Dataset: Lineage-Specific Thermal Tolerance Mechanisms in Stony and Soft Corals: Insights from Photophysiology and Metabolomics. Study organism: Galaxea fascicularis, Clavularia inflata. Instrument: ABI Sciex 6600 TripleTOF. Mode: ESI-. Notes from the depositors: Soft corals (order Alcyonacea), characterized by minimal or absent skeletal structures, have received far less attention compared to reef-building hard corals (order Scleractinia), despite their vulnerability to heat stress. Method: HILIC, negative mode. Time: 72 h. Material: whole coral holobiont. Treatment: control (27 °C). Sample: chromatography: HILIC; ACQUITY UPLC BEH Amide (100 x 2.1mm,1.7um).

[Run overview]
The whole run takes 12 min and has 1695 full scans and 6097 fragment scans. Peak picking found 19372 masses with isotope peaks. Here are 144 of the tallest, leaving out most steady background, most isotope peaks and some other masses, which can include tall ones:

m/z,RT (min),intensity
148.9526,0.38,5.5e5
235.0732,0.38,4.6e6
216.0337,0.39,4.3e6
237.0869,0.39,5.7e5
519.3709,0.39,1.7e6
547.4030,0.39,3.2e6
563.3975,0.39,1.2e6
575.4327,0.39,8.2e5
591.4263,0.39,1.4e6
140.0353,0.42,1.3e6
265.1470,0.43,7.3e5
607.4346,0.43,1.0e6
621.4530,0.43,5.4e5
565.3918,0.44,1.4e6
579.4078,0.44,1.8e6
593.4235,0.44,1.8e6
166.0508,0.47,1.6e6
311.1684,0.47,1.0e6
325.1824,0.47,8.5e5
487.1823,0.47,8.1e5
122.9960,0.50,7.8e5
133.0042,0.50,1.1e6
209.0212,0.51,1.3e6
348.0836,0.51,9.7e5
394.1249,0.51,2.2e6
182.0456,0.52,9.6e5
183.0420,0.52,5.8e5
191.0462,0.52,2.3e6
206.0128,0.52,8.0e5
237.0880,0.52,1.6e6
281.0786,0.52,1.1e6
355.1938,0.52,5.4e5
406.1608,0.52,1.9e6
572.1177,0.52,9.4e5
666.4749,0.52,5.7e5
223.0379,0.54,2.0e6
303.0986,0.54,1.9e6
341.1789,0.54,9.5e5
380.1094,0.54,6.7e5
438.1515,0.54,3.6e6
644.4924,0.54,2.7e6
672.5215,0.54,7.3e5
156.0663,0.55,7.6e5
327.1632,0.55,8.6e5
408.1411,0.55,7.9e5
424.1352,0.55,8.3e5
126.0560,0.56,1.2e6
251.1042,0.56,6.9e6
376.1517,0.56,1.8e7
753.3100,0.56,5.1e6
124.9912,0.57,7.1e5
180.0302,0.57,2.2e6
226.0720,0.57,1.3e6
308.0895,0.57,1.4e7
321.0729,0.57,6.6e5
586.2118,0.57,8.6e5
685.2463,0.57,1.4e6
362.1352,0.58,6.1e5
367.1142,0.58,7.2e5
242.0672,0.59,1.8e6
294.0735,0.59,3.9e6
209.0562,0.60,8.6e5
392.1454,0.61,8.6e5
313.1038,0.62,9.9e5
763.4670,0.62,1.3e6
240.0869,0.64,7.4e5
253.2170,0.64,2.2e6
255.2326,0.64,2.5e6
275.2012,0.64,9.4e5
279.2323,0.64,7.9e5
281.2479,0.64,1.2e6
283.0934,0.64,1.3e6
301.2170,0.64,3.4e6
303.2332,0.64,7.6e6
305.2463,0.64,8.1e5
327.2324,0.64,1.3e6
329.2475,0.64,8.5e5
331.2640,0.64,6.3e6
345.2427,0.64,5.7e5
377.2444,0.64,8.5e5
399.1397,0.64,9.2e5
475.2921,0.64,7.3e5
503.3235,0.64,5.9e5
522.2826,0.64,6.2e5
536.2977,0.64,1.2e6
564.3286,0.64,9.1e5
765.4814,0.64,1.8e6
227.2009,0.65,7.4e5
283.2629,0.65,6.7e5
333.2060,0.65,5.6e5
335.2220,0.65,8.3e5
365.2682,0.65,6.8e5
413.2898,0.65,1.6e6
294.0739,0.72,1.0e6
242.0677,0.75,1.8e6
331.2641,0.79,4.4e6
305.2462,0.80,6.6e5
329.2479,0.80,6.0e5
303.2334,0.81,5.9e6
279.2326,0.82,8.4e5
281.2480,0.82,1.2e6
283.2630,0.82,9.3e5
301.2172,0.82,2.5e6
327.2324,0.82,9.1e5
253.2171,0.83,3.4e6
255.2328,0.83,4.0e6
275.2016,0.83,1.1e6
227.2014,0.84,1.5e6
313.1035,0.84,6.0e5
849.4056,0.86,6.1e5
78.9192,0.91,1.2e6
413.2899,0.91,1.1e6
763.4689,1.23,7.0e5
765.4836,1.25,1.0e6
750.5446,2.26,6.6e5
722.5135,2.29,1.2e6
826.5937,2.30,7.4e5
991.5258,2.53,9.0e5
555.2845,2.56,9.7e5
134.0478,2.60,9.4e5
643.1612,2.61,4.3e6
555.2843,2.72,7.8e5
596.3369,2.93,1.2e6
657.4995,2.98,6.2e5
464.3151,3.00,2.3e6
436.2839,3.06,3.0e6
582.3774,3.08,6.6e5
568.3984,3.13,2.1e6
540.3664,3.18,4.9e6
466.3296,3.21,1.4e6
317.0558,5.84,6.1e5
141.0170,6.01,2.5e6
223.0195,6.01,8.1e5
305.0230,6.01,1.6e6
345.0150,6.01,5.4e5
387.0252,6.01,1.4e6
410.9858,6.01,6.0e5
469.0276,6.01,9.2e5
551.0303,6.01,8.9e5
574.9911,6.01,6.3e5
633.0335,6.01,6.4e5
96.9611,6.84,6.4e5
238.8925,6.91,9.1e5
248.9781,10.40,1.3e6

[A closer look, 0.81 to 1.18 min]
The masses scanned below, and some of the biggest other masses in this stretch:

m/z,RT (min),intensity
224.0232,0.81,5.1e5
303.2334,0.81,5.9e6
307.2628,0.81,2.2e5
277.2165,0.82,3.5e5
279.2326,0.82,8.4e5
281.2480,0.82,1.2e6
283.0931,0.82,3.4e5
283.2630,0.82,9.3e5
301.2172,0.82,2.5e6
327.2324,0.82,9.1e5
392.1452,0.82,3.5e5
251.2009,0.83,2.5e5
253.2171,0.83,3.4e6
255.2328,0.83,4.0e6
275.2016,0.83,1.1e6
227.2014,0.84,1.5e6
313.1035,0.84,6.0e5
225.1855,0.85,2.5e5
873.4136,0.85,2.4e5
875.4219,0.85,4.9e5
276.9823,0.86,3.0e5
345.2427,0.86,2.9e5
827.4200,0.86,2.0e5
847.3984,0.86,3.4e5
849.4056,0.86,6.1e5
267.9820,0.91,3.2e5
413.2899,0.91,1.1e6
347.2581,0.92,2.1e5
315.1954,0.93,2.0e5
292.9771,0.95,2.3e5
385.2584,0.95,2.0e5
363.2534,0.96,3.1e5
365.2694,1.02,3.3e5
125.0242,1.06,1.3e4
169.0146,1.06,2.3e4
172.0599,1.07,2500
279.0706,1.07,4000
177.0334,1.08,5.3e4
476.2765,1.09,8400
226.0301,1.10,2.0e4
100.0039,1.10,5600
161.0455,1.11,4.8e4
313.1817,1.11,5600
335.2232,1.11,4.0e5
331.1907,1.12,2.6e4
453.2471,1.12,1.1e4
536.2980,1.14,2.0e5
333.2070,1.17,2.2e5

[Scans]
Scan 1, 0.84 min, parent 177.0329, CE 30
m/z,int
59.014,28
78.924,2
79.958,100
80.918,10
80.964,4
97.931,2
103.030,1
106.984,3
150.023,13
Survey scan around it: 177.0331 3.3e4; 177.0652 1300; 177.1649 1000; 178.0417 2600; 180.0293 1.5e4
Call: Ion C5H9N2O3S-, likely [M-H]- of C5H10N2O3S; structure open. Class: Organic sulfonic acids and derivatives.
Chance of each structure for C5H10N2O3S [M-H]-:
  CN(CC#N)CCS(=O)(=O)O (in silico) (0.15)
  not listed (0.85)
Annotated peaks:
  59.014 C2H3O2-
  150.023 C4H8NO3S- (HCN lost)

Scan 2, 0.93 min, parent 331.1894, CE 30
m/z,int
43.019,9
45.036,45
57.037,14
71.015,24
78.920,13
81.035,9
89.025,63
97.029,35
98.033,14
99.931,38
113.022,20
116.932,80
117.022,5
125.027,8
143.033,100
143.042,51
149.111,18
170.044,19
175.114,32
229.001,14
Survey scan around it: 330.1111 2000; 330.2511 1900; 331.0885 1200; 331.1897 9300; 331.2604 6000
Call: The ion is C20H27O4-. A better scan would help confirm this.
Annotated peaks:
  43.019 C2H3O-
  45.036 C2H5O-
  71.015 C3H3O2-
  81.035 C5H5O-
  89.025 C3H5O3-
  97.029 C5H5O2-
  143.033 C6H7O4-
  175.114 C12H15O-

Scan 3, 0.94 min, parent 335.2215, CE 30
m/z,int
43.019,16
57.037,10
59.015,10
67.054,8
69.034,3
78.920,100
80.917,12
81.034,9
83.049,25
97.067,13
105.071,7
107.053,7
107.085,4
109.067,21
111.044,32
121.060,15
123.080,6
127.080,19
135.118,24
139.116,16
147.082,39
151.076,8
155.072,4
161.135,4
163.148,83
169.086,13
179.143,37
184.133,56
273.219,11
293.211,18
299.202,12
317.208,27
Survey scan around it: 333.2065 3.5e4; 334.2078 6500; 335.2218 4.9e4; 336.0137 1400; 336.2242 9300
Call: Ion formula probably C20H31O4-.
Annotated peaks:
  43.019 C2H3O-
  59.015 C2H3O2-
  67.054 C5H7-
  81.034 C5H5O-
  83.049 C5H7O-
  97.067 C6H9O-
  105.071 C8H9-
  109.067 C7H9O-
  111.044 C6H7O2-
  123.080 C8H11O-
  135.118 C10H15-
  147.082 C10H11O-
  151.076 C9H11O2-
  155.072 C8H11O3-
  161.135 C12H17-
  163.148 C12H19-
  169.086 C9H13O3-
  179.143 C12H19O-
  273.219 C19H29O- (CH2O3 lost)
  293.211 C18H29O3- (C2H2O lost)
  299.202 C20H27O2- (2 H2O lost)

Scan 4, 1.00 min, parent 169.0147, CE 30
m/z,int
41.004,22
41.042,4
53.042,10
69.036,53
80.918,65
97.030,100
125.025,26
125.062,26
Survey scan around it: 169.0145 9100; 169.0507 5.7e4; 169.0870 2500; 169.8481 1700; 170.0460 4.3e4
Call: Ion C7H5O5-, likely [M-H]- of C7H6O5; structure open.
Annotated peaks:
  41.004 C2HO-
  69.036 C4H5O- (C3O4 lost)
  97.030 C5H5O2- (C2O3 lost)
  125.025 C6H5O3- (CO2 lost)

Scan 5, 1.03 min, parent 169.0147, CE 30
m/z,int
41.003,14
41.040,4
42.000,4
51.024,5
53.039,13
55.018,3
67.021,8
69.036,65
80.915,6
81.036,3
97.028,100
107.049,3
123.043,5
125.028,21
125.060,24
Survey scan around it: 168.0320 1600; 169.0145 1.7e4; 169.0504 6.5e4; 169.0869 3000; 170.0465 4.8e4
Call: Ion C7H5O5-, likely [M-H]- of C7H6O5; structure open.
Annotated peaks:
  41.003 C2HO-
  51.024 C4H3-
  53.039 C4H5-
  67.021 C4H3O-
  69.036 C4H5O- (C3O4 lost)
  97.028 C5H5O2- (C2O3 lost)

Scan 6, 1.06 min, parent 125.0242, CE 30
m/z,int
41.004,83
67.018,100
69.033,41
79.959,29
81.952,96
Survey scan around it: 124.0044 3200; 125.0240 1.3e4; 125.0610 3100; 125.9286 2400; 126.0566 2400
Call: Ion C6H5O3-, likely [M-H]- of C6H6O3; structure open.
Chance of each structure for C6H6O3 [M-H]-:
  5-Hydroxymethyl-2-furancarboxaldehyde, O=Cc1ccc(CO)o1 (0.45)
  3-hydroxy-4-methylfuran-2-carbaldehyde, Cc1coc(C=O)c1O (0.07)
  Pyrogallol, Oc1cccc(O)c1O (0.06)
  O=Cc1cc(CO)co1 (0.06)
  oxepine-3,5-dione, O=C1C=COCC(=O)C1 (0.06)
  not listed (0.30)
Annotated peaks:
  41.004 C2HO- (C4H4O2 lost)
  67.018 C4H3O- (C2H2O2 lost)
  69.033 C4H5O- (C2O2 lost)

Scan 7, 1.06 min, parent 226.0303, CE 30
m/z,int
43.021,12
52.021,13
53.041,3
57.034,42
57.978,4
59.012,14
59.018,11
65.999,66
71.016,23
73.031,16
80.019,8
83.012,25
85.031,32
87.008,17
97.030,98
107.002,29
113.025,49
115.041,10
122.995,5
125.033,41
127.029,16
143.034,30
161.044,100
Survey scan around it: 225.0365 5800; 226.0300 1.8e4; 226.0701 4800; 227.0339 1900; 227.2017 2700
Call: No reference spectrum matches. Candidate ion formulas, none certain: C6H13NO4PS-, score 0.09. Small ions: 113.025 C5H5O3-, 87.008 C3H3O3-, 85.031 C4H5O2-, 73.031 C3H5O2-, 71.016 C3H3O2-, 59.012 C2H3O2-, 57.034 C3H5O-, 52.021 C3H2N-.

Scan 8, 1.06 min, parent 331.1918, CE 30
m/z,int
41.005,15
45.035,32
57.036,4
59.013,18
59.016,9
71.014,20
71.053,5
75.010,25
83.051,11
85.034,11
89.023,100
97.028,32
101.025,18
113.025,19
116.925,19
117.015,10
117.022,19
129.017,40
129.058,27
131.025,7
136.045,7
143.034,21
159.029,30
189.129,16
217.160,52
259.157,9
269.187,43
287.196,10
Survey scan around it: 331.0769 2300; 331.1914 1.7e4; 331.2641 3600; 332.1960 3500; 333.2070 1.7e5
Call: Ion formula probably C20H27O4-.
Annotated peaks:
  41.005 C2HO-
  45.035 C2H5O-
  57.036 C3H5O-
  59.013 C2H3O2-
  71.014 C3H3O2-
  75.010 C2H3O3-
  83.051 C5H7O-
  89.023 C3H5O3-
  97.028 C5H5O2-
  101.025 C4H5O3-
  113.025 C5H5O3-
  143.034 C6H7O4-
  189.129 C13H17O-
  217.160 C15H21O-

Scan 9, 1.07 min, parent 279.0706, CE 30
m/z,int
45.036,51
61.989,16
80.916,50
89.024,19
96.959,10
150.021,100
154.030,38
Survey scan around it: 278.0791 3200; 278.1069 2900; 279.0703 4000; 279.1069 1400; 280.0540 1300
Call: Ion formula probably C10H15O9-. This ion alone may not settle the call. Much of the strong signal is not assigned to this ion.

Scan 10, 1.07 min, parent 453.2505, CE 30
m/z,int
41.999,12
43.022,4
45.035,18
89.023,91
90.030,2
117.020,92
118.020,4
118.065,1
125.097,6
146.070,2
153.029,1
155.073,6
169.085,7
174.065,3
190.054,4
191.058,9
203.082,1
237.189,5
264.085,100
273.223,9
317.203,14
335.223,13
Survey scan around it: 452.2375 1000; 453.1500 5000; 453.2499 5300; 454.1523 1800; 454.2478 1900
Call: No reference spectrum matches. No confident formula. Small ions: 89.023 C3H5O3-, 45.035 C2H5O-.

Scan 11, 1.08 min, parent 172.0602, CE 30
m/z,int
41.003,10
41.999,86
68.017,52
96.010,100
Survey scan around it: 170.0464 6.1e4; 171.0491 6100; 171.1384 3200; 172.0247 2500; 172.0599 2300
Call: Ion formula probably C7H10NO4-. The spectrum may be mixed.
Annotated peaks:
  41.003 C2HO-
  41.999 CNO-
  96.010 C4H2NO2- (C3H8O2 lost)

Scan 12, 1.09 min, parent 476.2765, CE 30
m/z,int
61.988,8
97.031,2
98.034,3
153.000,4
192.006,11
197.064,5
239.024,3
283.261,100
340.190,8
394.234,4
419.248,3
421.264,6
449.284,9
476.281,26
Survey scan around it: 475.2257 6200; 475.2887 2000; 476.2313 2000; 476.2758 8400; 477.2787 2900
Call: Ion formula probably C23H43NO7P-. This ion alone may not settle the call.
Annotated peaks:
  192.006 C5H7NO5P-
  283.261 C18H35O2-
  394.234 C18H37NO6P- (C5H6O lost)
  476.281 C23H43NO7P- precursor

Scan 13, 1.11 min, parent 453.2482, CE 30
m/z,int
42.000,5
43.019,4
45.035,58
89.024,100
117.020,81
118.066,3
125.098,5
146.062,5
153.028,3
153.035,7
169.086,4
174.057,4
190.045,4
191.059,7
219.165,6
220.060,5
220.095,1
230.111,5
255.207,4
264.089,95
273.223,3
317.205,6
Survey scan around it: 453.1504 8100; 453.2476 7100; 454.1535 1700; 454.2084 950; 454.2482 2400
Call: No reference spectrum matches. Candidate ion formulas, none certain: C25H33N4O4-, score 0.13. Small ions: 45.035 C2H5O-. The spectrum may be mixed.

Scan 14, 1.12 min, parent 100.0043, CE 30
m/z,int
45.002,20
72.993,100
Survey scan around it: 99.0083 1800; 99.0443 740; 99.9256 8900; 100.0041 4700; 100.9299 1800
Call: Ion C3H2NO3-, likely [M-H]- of C3H3NO3; structure open. The spectrum may be mixed.
Annotated peaks:
  72.993 C2HO3- (HCN lost)

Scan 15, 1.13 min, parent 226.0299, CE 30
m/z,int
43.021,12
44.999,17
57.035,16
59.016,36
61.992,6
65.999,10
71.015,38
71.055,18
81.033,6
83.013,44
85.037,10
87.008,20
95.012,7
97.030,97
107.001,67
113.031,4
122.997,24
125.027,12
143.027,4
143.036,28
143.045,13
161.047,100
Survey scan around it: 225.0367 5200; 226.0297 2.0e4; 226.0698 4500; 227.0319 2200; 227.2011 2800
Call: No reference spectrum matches. No confident formula. Small ions: 87.008 C3H3O3-, 71.015 C3H3O2-, 57.035 C3H5O-, 43.021 C2H3O-.

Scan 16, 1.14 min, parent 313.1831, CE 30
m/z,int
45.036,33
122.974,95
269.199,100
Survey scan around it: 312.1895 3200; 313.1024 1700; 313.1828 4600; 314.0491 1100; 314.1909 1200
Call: Ion formula probably C20H25O3-. This ion alone may not settle the call. Much of the strong signal is not assigned to this ion.

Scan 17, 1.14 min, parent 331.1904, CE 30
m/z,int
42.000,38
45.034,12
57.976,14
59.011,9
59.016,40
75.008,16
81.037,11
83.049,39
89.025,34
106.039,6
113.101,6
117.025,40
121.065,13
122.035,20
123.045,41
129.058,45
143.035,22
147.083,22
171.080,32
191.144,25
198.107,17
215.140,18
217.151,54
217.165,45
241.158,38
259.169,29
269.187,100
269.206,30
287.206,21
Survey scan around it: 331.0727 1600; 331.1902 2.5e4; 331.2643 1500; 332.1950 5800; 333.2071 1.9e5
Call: Ion formula probably C20H27O4-. Much of the strong signal is not assigned to this ion.

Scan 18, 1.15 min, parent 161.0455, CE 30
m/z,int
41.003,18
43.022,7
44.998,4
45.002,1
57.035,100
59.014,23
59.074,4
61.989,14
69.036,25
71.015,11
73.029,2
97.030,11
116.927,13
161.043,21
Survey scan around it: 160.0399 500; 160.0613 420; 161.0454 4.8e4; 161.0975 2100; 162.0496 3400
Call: The ion is C6H9O5-.
Annotated peaks:
  41.003 C2HO-
  57.035 C3H5O-
  59.014 C2H3O2-
  69.036 C4H5O- (C2H4O4 lost)
  71.015 C3H3O2- (C3H6O3 lost)
  97.030 C5H5O2- (CH2O2 + H2O lost)

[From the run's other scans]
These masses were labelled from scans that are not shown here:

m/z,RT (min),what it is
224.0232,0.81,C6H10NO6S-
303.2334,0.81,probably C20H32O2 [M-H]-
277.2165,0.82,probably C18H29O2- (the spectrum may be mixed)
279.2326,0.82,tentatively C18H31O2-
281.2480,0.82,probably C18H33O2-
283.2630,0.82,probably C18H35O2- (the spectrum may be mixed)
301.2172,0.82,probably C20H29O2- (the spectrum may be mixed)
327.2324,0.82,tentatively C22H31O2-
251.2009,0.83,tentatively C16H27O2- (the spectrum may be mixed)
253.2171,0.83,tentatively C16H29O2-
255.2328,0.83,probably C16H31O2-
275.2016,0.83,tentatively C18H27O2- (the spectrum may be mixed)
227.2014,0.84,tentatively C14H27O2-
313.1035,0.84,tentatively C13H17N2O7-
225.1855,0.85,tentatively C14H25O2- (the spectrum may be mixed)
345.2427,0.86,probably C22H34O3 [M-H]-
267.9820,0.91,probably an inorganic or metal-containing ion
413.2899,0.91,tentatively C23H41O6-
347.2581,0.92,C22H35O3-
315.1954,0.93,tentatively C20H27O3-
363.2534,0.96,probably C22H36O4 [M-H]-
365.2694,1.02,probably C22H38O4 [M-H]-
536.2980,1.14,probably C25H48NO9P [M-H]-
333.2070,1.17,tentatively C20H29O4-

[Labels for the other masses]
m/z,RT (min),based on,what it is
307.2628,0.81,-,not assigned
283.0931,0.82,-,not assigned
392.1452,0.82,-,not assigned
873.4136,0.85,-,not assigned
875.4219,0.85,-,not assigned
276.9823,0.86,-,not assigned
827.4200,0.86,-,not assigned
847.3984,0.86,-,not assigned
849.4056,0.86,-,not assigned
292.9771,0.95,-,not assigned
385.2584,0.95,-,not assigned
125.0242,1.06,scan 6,probably C6H6O3 [M-H]-
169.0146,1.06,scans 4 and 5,probably C7H6O5 [M-H]-
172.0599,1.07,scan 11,tentatively C7H10NO4- (the spectrum may be mixed)
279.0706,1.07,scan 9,tentatively C10H15O9- (the spectrum may be mixed)
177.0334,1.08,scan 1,probably C5H10N2O3S [M-H]-
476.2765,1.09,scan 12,tentatively C23H43NO7P-
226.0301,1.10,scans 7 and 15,not assigned
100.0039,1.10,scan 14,probably C3H3NO3 [M-H]- (the spectrum may be mixed)
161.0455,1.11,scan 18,C6H9O5-
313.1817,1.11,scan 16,tentatively C20H25O3- (the spectrum may be mixed)
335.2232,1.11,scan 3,tentatively C20H31O4-
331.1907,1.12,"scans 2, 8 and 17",probably C20H27O4-
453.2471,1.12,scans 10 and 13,not assigned